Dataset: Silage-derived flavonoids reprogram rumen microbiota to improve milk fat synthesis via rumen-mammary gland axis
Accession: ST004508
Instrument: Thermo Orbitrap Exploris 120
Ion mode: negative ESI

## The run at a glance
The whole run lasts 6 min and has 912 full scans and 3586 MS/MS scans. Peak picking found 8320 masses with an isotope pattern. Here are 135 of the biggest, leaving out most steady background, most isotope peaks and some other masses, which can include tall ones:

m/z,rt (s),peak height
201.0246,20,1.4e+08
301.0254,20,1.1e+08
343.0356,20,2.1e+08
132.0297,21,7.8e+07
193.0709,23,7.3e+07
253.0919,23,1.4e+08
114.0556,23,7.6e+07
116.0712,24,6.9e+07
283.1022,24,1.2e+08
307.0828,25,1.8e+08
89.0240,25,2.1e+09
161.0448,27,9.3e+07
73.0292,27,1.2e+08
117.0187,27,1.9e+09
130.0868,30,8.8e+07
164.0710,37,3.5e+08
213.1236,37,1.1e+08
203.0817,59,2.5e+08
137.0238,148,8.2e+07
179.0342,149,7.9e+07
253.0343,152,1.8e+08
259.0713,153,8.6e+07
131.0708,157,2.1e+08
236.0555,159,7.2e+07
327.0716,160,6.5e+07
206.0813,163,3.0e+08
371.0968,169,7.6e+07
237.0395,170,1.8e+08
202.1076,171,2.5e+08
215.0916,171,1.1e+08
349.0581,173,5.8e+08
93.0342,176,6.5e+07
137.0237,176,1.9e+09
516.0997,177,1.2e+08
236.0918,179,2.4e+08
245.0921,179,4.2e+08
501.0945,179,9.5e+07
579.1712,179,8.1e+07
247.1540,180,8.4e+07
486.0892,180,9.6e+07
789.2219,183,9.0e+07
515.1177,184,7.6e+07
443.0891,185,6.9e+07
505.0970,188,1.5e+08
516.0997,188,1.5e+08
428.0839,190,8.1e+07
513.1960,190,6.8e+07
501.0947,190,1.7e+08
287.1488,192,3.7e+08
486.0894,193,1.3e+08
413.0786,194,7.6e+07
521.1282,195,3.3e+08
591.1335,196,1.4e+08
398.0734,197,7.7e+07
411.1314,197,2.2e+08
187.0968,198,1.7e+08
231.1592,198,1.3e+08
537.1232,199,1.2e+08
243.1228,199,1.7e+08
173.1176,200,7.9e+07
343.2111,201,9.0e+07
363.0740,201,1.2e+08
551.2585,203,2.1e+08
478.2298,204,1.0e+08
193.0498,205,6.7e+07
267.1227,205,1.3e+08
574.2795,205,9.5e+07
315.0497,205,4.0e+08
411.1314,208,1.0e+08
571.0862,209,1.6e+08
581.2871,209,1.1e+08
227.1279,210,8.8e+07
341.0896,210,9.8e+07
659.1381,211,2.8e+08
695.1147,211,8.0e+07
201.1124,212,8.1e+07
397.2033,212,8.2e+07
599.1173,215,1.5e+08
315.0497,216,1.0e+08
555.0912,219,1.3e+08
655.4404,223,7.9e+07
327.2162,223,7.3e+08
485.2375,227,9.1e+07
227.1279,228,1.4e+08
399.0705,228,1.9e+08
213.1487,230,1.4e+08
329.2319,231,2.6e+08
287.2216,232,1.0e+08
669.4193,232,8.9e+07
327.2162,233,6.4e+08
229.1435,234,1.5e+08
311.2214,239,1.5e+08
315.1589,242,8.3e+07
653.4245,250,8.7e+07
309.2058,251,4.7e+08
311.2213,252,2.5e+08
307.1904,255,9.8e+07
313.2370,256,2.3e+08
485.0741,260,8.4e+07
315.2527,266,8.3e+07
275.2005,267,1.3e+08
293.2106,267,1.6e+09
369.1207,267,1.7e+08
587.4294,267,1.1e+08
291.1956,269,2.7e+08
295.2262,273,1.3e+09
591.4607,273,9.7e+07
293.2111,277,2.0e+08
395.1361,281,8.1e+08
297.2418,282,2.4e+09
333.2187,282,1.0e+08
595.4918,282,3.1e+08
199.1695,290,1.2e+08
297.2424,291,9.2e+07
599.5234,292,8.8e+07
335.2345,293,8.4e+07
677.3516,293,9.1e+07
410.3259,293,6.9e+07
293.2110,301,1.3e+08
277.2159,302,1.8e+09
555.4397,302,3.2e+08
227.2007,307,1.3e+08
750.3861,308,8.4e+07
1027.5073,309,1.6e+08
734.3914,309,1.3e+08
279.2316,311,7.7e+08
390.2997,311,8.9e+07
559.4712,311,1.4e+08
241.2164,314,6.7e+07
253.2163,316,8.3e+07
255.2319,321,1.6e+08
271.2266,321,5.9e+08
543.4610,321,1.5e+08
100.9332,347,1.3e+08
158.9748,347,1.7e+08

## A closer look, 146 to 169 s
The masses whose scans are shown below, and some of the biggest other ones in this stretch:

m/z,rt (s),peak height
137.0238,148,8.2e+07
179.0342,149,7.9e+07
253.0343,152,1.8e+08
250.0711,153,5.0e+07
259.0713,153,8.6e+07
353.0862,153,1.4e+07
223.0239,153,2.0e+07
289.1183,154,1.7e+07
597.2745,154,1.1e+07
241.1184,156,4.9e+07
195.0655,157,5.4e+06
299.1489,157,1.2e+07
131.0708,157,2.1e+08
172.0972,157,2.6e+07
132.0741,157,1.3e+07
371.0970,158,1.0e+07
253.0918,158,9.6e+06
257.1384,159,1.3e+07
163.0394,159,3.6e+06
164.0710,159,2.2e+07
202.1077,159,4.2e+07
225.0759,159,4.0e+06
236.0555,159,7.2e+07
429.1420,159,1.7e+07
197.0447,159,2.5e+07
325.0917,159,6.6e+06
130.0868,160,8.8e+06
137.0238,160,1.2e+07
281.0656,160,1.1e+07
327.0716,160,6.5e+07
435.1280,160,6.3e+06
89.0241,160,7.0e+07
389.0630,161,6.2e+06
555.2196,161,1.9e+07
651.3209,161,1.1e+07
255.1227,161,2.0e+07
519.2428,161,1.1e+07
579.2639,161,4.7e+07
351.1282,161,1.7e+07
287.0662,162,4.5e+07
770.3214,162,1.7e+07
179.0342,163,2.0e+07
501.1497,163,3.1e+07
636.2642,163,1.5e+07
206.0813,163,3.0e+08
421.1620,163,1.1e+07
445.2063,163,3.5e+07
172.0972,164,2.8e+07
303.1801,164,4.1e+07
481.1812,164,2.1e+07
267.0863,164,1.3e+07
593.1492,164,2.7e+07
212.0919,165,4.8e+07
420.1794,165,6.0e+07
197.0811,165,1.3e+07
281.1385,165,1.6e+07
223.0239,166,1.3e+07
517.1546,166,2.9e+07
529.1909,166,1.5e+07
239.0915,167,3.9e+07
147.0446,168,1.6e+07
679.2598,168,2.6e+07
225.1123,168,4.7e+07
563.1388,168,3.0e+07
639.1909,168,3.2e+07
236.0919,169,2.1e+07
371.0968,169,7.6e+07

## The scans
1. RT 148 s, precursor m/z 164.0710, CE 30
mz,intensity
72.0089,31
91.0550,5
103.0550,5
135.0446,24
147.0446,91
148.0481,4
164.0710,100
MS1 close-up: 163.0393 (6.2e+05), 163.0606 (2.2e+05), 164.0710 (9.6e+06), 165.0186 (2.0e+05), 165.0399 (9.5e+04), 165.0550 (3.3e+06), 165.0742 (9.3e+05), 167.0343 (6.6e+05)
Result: Assigned product ions: 147.0446 C9H7O2-, 135.0446 C8H7O2-, 103.0550 C8H7-, 72.0089 C2H2NO2-. Composition C9H10NO2-; not identified further. Likely class: Carboxylic acids and derivatives. Possibly formed in the source.

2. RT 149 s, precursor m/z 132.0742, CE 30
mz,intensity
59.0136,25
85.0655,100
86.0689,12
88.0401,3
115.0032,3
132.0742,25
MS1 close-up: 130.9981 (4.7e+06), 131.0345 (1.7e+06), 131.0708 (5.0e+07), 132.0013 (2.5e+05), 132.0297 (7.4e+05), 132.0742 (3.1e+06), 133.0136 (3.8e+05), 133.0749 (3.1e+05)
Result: Composition C6H11O3-; not identified further. What was isolated is the M+1 isotope of that ion.

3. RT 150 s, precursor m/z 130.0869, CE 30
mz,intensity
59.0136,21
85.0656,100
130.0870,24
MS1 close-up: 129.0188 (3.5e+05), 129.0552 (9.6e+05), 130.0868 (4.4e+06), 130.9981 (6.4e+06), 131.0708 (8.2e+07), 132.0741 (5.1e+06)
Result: Fragment formulas: 85.0656 C5H9O-, 59.0136 C2H3O2-. Composition C6H12NO2-; not identified further.

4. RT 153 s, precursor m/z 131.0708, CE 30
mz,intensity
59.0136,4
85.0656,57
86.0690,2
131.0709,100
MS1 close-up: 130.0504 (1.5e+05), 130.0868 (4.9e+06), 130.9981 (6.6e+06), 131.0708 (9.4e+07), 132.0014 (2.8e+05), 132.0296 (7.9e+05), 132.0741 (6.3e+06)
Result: Assigned ions: 85.0656 C5H9O-, 59.0136 C2H3O2-. Composition C6H11O3-; not identified further.

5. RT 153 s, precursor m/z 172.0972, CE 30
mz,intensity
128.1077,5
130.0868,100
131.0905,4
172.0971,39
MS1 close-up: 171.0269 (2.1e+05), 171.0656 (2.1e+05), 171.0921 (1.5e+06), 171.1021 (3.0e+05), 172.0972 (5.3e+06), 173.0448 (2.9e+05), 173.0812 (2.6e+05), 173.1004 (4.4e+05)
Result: Fragment formulas: 130.0868 C6H12NO2-, 128.1077 C7H14NO-. Composition C8H14NO3-; not identified further. Likely class: Carboxylic acids and derivatives.

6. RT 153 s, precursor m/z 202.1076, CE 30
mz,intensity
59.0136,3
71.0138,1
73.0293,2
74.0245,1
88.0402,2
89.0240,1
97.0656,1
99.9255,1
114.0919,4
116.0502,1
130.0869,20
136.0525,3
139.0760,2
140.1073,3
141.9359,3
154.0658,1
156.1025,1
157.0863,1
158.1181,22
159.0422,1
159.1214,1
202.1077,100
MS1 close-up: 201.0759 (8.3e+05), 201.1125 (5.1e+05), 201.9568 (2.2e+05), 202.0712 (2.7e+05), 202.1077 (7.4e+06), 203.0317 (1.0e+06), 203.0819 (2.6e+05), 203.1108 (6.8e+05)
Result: Assigned product ions: 158.1181 C8H16NO2-, 140.1073 C8H14NO-, 130.0869 C6H12NO2-, 114.0919 C6H12NO-. Composition C9H16NO4-; not identified further. Likely class: Carboxylic acids and derivatives.

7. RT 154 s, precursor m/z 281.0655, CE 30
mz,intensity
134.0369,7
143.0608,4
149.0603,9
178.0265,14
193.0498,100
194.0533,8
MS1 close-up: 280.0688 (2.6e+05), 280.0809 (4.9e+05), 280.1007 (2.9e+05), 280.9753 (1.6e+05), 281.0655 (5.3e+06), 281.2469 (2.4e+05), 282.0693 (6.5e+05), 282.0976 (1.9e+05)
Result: Peaks explained: 193.0498 C10H9O4-, 149.0603 C9H9O2-. C13H13O7-; most likely C13H14O7 as [M-H]-. No structure assigned. Likely class: Cinnamic acids and derivatives.

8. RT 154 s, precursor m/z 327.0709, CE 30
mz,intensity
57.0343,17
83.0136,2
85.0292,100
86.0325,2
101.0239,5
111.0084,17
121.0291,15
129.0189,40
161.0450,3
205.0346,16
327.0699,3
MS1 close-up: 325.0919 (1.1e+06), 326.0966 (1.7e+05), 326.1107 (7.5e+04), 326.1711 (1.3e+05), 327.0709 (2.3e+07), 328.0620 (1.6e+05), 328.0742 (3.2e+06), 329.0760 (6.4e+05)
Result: Elutes with scan 7, and the two masses fit one molecule, C13H14O7, as [M-H]- there and [M+HCOO]- here. So this ion is probably C14H15O9-.

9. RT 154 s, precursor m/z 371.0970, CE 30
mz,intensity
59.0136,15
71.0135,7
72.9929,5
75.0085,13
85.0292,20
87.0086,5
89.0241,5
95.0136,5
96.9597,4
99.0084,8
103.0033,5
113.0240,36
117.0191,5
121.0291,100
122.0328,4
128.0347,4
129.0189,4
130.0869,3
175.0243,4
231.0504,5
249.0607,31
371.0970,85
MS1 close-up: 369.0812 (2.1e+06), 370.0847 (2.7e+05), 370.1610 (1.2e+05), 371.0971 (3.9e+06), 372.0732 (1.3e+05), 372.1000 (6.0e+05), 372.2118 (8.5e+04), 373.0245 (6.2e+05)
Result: Diagnostic: 113.0240 hexuronic-acid or hexose ring fragment. [M-H]- of 6-(3-benzoyloxy-2-hydroxypropoxy)-3,4,5-trihydroxyoxane-2-carboxylic acid (C16H20O10); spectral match. C1(O)C(OCC(O)COC(=O)c2ccccc2)OC(C(=O)O)C(O)C1O Regioisomers cannot be ruled out by MS2. Compound class: Organic oxygen compounds > Organooxygen compounds.

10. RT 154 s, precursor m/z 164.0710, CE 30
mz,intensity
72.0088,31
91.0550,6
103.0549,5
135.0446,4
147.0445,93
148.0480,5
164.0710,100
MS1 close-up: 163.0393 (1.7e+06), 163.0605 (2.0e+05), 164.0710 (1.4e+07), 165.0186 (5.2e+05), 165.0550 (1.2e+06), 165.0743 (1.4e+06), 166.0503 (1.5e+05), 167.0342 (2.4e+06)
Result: Losses: H3N (ammonia) to 147.0445, C7H8 (toluene) to 72.0088. C9H11NO2, seen as [M-H]-. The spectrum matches Phenylalanine, C(N)(Cc1ccccc1)C(=O)O (MSI level 2). Stereochemistry is not determined. Belongs to Organic acids and derivatives > Carboxylic acids and derivatives.

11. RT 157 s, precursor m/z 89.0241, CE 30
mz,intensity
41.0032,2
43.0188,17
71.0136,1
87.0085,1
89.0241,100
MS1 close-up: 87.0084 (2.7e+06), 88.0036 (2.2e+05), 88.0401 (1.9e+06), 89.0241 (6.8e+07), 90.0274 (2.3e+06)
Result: Fragments: 71.0136 C3H3O2-, 43.0188 C2H3O-, 41.0032 C2HO-. Composition C3H5O3-; not identified further. Possibly formed in the source.

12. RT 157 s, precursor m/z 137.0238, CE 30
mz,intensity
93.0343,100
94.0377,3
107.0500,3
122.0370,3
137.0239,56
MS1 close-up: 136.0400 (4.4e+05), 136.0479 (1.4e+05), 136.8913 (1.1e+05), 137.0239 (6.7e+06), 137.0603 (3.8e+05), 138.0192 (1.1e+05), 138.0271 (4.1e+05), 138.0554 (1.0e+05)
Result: Composition C7H5O3-; not identified further. Possibly formed in the source.

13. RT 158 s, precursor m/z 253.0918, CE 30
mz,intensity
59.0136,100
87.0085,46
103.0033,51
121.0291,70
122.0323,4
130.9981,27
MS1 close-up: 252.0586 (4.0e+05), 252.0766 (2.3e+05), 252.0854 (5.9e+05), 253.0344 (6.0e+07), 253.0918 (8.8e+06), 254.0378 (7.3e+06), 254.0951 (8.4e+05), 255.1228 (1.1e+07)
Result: Composition C9H17O8-; not identified further.

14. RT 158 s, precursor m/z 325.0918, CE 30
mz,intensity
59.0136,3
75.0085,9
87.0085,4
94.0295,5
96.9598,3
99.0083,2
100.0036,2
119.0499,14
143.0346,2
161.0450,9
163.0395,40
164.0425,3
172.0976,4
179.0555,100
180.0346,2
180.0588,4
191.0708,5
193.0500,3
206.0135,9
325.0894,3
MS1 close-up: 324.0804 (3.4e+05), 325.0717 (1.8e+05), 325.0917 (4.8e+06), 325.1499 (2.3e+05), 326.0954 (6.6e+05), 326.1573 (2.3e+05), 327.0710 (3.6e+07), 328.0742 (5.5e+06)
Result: Peaks explained: 191.0708 C11H11O3-, 179.0555 C6H11O6-, 163.0395 C9H7O3-, 161.0450 C6H9O5-, 119.0499 C8H7O-, 75.0085 C2H3O3-. C15H17O8-; most likely C15H18O8 as [M-H]-. No structure assigned.

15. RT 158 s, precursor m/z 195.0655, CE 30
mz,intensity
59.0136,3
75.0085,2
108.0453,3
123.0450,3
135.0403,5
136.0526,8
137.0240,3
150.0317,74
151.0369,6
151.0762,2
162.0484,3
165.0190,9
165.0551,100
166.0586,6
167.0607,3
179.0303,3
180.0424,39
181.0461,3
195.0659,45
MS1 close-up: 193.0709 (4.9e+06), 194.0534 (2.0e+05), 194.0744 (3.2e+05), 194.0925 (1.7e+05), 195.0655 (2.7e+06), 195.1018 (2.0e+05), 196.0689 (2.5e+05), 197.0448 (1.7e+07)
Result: Assigned ions: 165.0551 C9H9O3-, 165.0190 C8H5O4-. Composition C10H11O4-; not identified further.

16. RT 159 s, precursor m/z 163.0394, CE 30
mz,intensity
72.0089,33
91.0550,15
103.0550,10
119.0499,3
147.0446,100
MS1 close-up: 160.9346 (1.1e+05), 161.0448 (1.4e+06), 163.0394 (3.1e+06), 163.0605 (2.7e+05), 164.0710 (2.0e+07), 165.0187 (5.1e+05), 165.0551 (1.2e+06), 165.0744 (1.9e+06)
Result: Comes out with scan 14, which has this ion among its fragments, so it may be a piece formed before the scan. Going by this scan only: Composition C9H7O3-; not identified further.

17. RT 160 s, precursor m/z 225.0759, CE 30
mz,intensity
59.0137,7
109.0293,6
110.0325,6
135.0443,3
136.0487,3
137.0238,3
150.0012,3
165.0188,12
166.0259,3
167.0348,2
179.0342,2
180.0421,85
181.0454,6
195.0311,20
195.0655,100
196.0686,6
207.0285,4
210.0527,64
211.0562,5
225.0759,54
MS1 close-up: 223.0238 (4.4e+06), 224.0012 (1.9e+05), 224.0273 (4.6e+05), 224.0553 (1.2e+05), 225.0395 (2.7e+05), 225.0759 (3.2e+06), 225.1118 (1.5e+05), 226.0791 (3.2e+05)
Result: Assigned product ions: 195.0655 C10H11O4-, 165.0188 C8H5O4-, 109.0293 C6H5O2-, 59.0137 C2H3O2-. C11H13O5-; most likely C11H14O5 as [M-H]-. No structure assigned. Likely class: Organooxygen compounds.
Structure candidates for C11H14O5 [M-H]-, most likely first: 0.16 COc1cc(C(=O)CCO)cc(OC)c1O; 0.03 COc1cc(C(=O)CCO)cc(CO)c1O; 0.03 3-hydroxy-1-(2-hydroxy-4,5-dimethoxyphenyl)propan-1-one, COc1cc(O)c(C(=O)CCO)cc1OC; 0.78 something else

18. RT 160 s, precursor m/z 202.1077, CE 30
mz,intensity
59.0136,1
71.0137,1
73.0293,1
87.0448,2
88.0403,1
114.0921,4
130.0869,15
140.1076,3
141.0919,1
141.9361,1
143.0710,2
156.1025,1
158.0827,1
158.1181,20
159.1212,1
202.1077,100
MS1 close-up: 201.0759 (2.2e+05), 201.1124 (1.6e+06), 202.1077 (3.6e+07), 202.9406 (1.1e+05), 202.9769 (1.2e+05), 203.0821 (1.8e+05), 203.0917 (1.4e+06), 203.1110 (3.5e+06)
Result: Assigned ions: 158.1181 C8H16NO2-, 130.0869 C6H12NO2-. Composition C9H16NO4-; not identified further. Likely class: Carboxylic acids and derivatives.

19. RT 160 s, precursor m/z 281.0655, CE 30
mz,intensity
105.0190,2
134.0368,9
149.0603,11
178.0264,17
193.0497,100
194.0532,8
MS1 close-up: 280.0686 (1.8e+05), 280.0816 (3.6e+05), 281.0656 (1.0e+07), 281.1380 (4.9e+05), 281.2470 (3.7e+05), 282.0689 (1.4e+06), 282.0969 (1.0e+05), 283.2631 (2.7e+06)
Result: Fragments: 193.0497 C10H9O4-, 149.0603 C9H9O2-. C13H13O7-; most likely C13H14O7 as [M-H]-. No structure assigned. Likely class: Cinnamic acids and derivatives.

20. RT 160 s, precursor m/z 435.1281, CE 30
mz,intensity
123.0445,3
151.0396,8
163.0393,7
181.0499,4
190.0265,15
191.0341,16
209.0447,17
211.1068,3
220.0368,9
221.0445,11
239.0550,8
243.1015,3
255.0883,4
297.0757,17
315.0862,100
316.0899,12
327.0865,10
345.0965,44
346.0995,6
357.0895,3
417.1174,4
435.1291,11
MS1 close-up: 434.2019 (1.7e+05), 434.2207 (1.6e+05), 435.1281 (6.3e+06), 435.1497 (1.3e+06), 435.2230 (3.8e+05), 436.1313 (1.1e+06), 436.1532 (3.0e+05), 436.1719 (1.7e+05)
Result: Assigned ions: 345.0965 C18H17O7-, 315.0862 C17H15O6-, 297.0757 C17H13O5-, 209.0447 C10H9O5-. Coatlin A, C21H24O10, [M-H]-, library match (level 2). SMILES O=C(c1ccc(O)c(C2OC(CO)C(O)C(O)C2O)c1O)C(O)Cc1ccc(O)cc1 The spectrum does not separate it from O=C(Cc1ccc(O)cc1)C(O)c1ccc(O)c(C2OC(CO)C(O)C(O)C2O)c1O. Compound class: Linear 1,3-diarylpropanoids.

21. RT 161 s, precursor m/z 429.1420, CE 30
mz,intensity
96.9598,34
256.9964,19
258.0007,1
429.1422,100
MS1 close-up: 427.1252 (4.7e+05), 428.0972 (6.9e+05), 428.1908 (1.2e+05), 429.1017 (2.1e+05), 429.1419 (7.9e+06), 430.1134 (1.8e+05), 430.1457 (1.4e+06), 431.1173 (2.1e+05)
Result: Fragments: 256.9964 C6H9O9S-, 96.9598 HO4S-. C16H29O11S-; most likely C16H30O11S as [M-H]-. No structure assigned.

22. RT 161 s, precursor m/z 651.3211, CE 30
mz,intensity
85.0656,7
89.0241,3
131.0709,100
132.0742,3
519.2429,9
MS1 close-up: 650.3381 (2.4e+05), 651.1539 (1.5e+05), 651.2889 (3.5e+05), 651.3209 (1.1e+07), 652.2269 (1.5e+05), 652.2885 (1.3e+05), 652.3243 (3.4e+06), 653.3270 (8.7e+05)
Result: Peaks explained: 519.2429 C24H39O12-, 131.0709 C6H11O3-, 85.0656 C5H9O-. Ion formula probably C30H51O15-.

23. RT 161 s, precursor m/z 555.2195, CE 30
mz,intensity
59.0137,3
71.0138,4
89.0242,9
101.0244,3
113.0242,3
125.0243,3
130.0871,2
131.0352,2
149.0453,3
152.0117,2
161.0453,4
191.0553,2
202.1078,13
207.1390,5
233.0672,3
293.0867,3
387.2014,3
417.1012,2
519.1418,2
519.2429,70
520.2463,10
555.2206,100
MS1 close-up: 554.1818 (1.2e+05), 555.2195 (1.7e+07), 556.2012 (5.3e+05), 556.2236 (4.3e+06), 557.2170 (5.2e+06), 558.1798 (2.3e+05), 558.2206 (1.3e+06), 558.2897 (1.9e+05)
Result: C24H40ClO12-; most likely C24H40O12 as [M+Cl]-. No structure assigned. This ion alone may not settle the call.

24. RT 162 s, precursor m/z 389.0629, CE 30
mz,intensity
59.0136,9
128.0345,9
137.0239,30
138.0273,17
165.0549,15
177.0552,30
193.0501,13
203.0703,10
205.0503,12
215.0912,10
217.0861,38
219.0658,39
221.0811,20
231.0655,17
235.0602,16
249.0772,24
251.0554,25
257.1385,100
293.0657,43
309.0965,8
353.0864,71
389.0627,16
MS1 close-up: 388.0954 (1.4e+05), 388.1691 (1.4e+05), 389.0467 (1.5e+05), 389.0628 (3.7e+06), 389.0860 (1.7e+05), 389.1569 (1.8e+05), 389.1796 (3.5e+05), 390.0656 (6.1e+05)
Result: Precursor loses HCl to 353.0864. Fragments: 353.0864 C16H17O9-, 293.0657 C14H13O7-, 219.0658 C12H11O4-. C16H18ClO9-; most likely C16H18O9 as [M+Cl]-. No structure assigned.

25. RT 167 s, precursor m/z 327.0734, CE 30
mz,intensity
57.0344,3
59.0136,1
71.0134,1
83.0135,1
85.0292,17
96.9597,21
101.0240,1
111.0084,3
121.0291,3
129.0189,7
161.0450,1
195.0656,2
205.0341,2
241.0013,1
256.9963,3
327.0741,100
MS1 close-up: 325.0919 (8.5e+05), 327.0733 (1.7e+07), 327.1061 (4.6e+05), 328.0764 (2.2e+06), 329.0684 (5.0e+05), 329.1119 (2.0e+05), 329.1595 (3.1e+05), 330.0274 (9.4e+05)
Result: This mass peaks at the same time as that of scan 7, and the two masses fit one molecule, C13H14O7, as [M-H]- there and [M+HCOO]- here. Without that clue: Tentative formulas, best first: C11H19O9S-, score 0.62. If C11H19O9S-: assigned product ions: 129.0189 C5H5O4-, 111.0084 C5H3O3-, 96.9597 HO4S-, 85.0292 C4H5O2-.

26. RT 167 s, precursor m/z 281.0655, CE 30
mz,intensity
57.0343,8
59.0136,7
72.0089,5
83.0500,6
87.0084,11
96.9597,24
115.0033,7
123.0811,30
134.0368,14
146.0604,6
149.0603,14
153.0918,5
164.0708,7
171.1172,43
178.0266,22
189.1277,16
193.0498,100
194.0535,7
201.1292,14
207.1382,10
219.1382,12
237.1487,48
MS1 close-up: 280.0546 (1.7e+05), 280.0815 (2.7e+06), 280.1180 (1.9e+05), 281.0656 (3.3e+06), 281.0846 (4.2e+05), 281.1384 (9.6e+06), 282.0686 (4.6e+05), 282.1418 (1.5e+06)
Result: Peaks explained: 193.0498 C10H9O4-, 149.0603 C9H9O2-, 115.0033 C4H3O4-, 87.0084 C3H3O3-, 59.0136 C2H3O2-, 57.0343 C3H5O-. Composition C13H13O7-; not identified further. The spectrum may be mixed.

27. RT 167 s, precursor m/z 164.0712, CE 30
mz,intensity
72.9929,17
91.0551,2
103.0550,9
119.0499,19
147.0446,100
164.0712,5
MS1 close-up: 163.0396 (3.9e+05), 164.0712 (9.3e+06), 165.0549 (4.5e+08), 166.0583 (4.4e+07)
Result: Fragment formulas: 147.0446 C9H7O2-, 119.0499 C8H7O-. Composition C9H10NO2-; not identified further. Likely class: Carboxylic acids and derivatives.

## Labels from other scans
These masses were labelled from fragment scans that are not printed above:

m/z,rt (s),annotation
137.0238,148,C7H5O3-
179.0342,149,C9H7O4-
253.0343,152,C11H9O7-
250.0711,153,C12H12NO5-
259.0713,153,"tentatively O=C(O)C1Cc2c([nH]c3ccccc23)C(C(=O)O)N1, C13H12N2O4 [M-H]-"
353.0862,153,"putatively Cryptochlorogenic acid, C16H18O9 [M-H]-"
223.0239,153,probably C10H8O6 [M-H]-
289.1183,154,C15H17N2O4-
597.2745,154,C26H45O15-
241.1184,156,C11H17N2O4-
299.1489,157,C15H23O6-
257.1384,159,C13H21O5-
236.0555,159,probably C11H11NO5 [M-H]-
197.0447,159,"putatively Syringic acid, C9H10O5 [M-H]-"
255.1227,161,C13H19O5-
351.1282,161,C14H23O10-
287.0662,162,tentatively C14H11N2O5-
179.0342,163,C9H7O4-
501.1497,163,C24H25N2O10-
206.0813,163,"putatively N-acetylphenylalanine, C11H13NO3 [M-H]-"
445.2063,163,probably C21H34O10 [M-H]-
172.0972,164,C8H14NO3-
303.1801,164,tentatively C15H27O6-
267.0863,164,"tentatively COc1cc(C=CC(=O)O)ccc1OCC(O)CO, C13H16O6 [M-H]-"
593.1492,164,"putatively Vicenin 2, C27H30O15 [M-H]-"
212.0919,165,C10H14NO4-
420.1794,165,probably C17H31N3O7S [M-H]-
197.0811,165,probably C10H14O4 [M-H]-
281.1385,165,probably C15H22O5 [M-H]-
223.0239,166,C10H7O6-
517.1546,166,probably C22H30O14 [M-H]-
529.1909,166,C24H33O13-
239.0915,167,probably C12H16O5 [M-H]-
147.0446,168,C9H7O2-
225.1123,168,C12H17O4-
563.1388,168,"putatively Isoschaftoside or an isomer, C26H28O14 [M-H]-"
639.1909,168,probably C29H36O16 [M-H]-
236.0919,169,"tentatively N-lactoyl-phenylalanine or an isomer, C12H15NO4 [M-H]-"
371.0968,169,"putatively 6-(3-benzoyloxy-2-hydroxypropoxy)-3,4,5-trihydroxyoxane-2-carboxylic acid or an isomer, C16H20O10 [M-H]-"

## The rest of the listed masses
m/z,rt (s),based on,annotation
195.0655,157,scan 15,C10H11O4-
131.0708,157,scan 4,C6H11O3-
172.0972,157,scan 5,C8H14NO3-
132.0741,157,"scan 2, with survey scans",probably an isotope peak of 131.0708
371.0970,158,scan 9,"putatively 6-(3-benzoyloxy-2-hydroxypropoxy)-3,4,5-trihydroxyoxane-2-carboxylic acid or an isomer, C16H20O10 [M-H]-"
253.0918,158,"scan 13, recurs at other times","C9H17O8- (perhaps background, or a peak's tail)"
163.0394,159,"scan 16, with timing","C9H7O3-, probably an in-source fragment of the molecule that gives 325.0917 (C15H18O8)"
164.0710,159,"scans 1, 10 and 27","putatively Phenylalanine, C9H11NO2 [M-H]-"
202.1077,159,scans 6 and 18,C9H16NO4-
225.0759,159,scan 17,probably C11H14O5 [M-H]-
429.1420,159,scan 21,probably C16H30O11S [M-H]-
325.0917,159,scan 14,probably C15H18O8 [M-H]-
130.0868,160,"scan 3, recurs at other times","C6H12NO2- (perhaps background, or a peak's tail)"
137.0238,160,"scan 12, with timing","C7H5O3-, probably an in-source fragment of the molecule that gives 389.0630 (C16H18O9)"
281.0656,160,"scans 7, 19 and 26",probably C13H14O7 [M-H]-
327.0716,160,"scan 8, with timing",probably [M+HCOO]- of the molecule that gives 281.0656 (C13H14O7)
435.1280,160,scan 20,"putatively Coatlin A or an isomer, C21H24O10 [M-H]-"
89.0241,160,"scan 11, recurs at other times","C3H5O3- (perhaps background, or a peak's tail)"
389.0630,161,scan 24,probably C16H18O9 [M+Cl]-
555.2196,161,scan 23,probably C24H40O12 [M+Cl]-
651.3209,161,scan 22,tentatively C30H51O15-
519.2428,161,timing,probably [M-H]- of the molecule that gives 555.2196 (C24H40O12)
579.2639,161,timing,probably [M+CH3COO]- of the molecule that gives 555.2196 (C24H40O12)
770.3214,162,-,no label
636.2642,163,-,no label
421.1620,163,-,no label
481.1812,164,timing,probably [M+Cl]- of the molecule that gives 445.2063 (C21H34O10)
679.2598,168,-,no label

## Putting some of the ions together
- At 159 s, 2 masses probably come from one molecule, C15H18O8: 325.0917 [M-H]- and 163.0394 fragment.
- At 160 s, 2 masses probably come from one molecule, C13H14O7: 281.0656 [M-H]- and 327.0716 [M+HCOO]-.
- At 161 s, 3 masses probably come from one molecule, C24H40O12: 555.2196 [M+Cl]-, 519.2428 [M-H]- and 579.2639 [M+CH3COO]-.
- At 161 s, 2 masses probably come from one molecule, C16H18O9: 389.0630 [M+Cl]- and 137.0238 fragment.
- At 163 s, 2 masses probably come from one molecule, C21H34O10: 445.2063 [M-H]- and 481.1812 [M+Cl]-.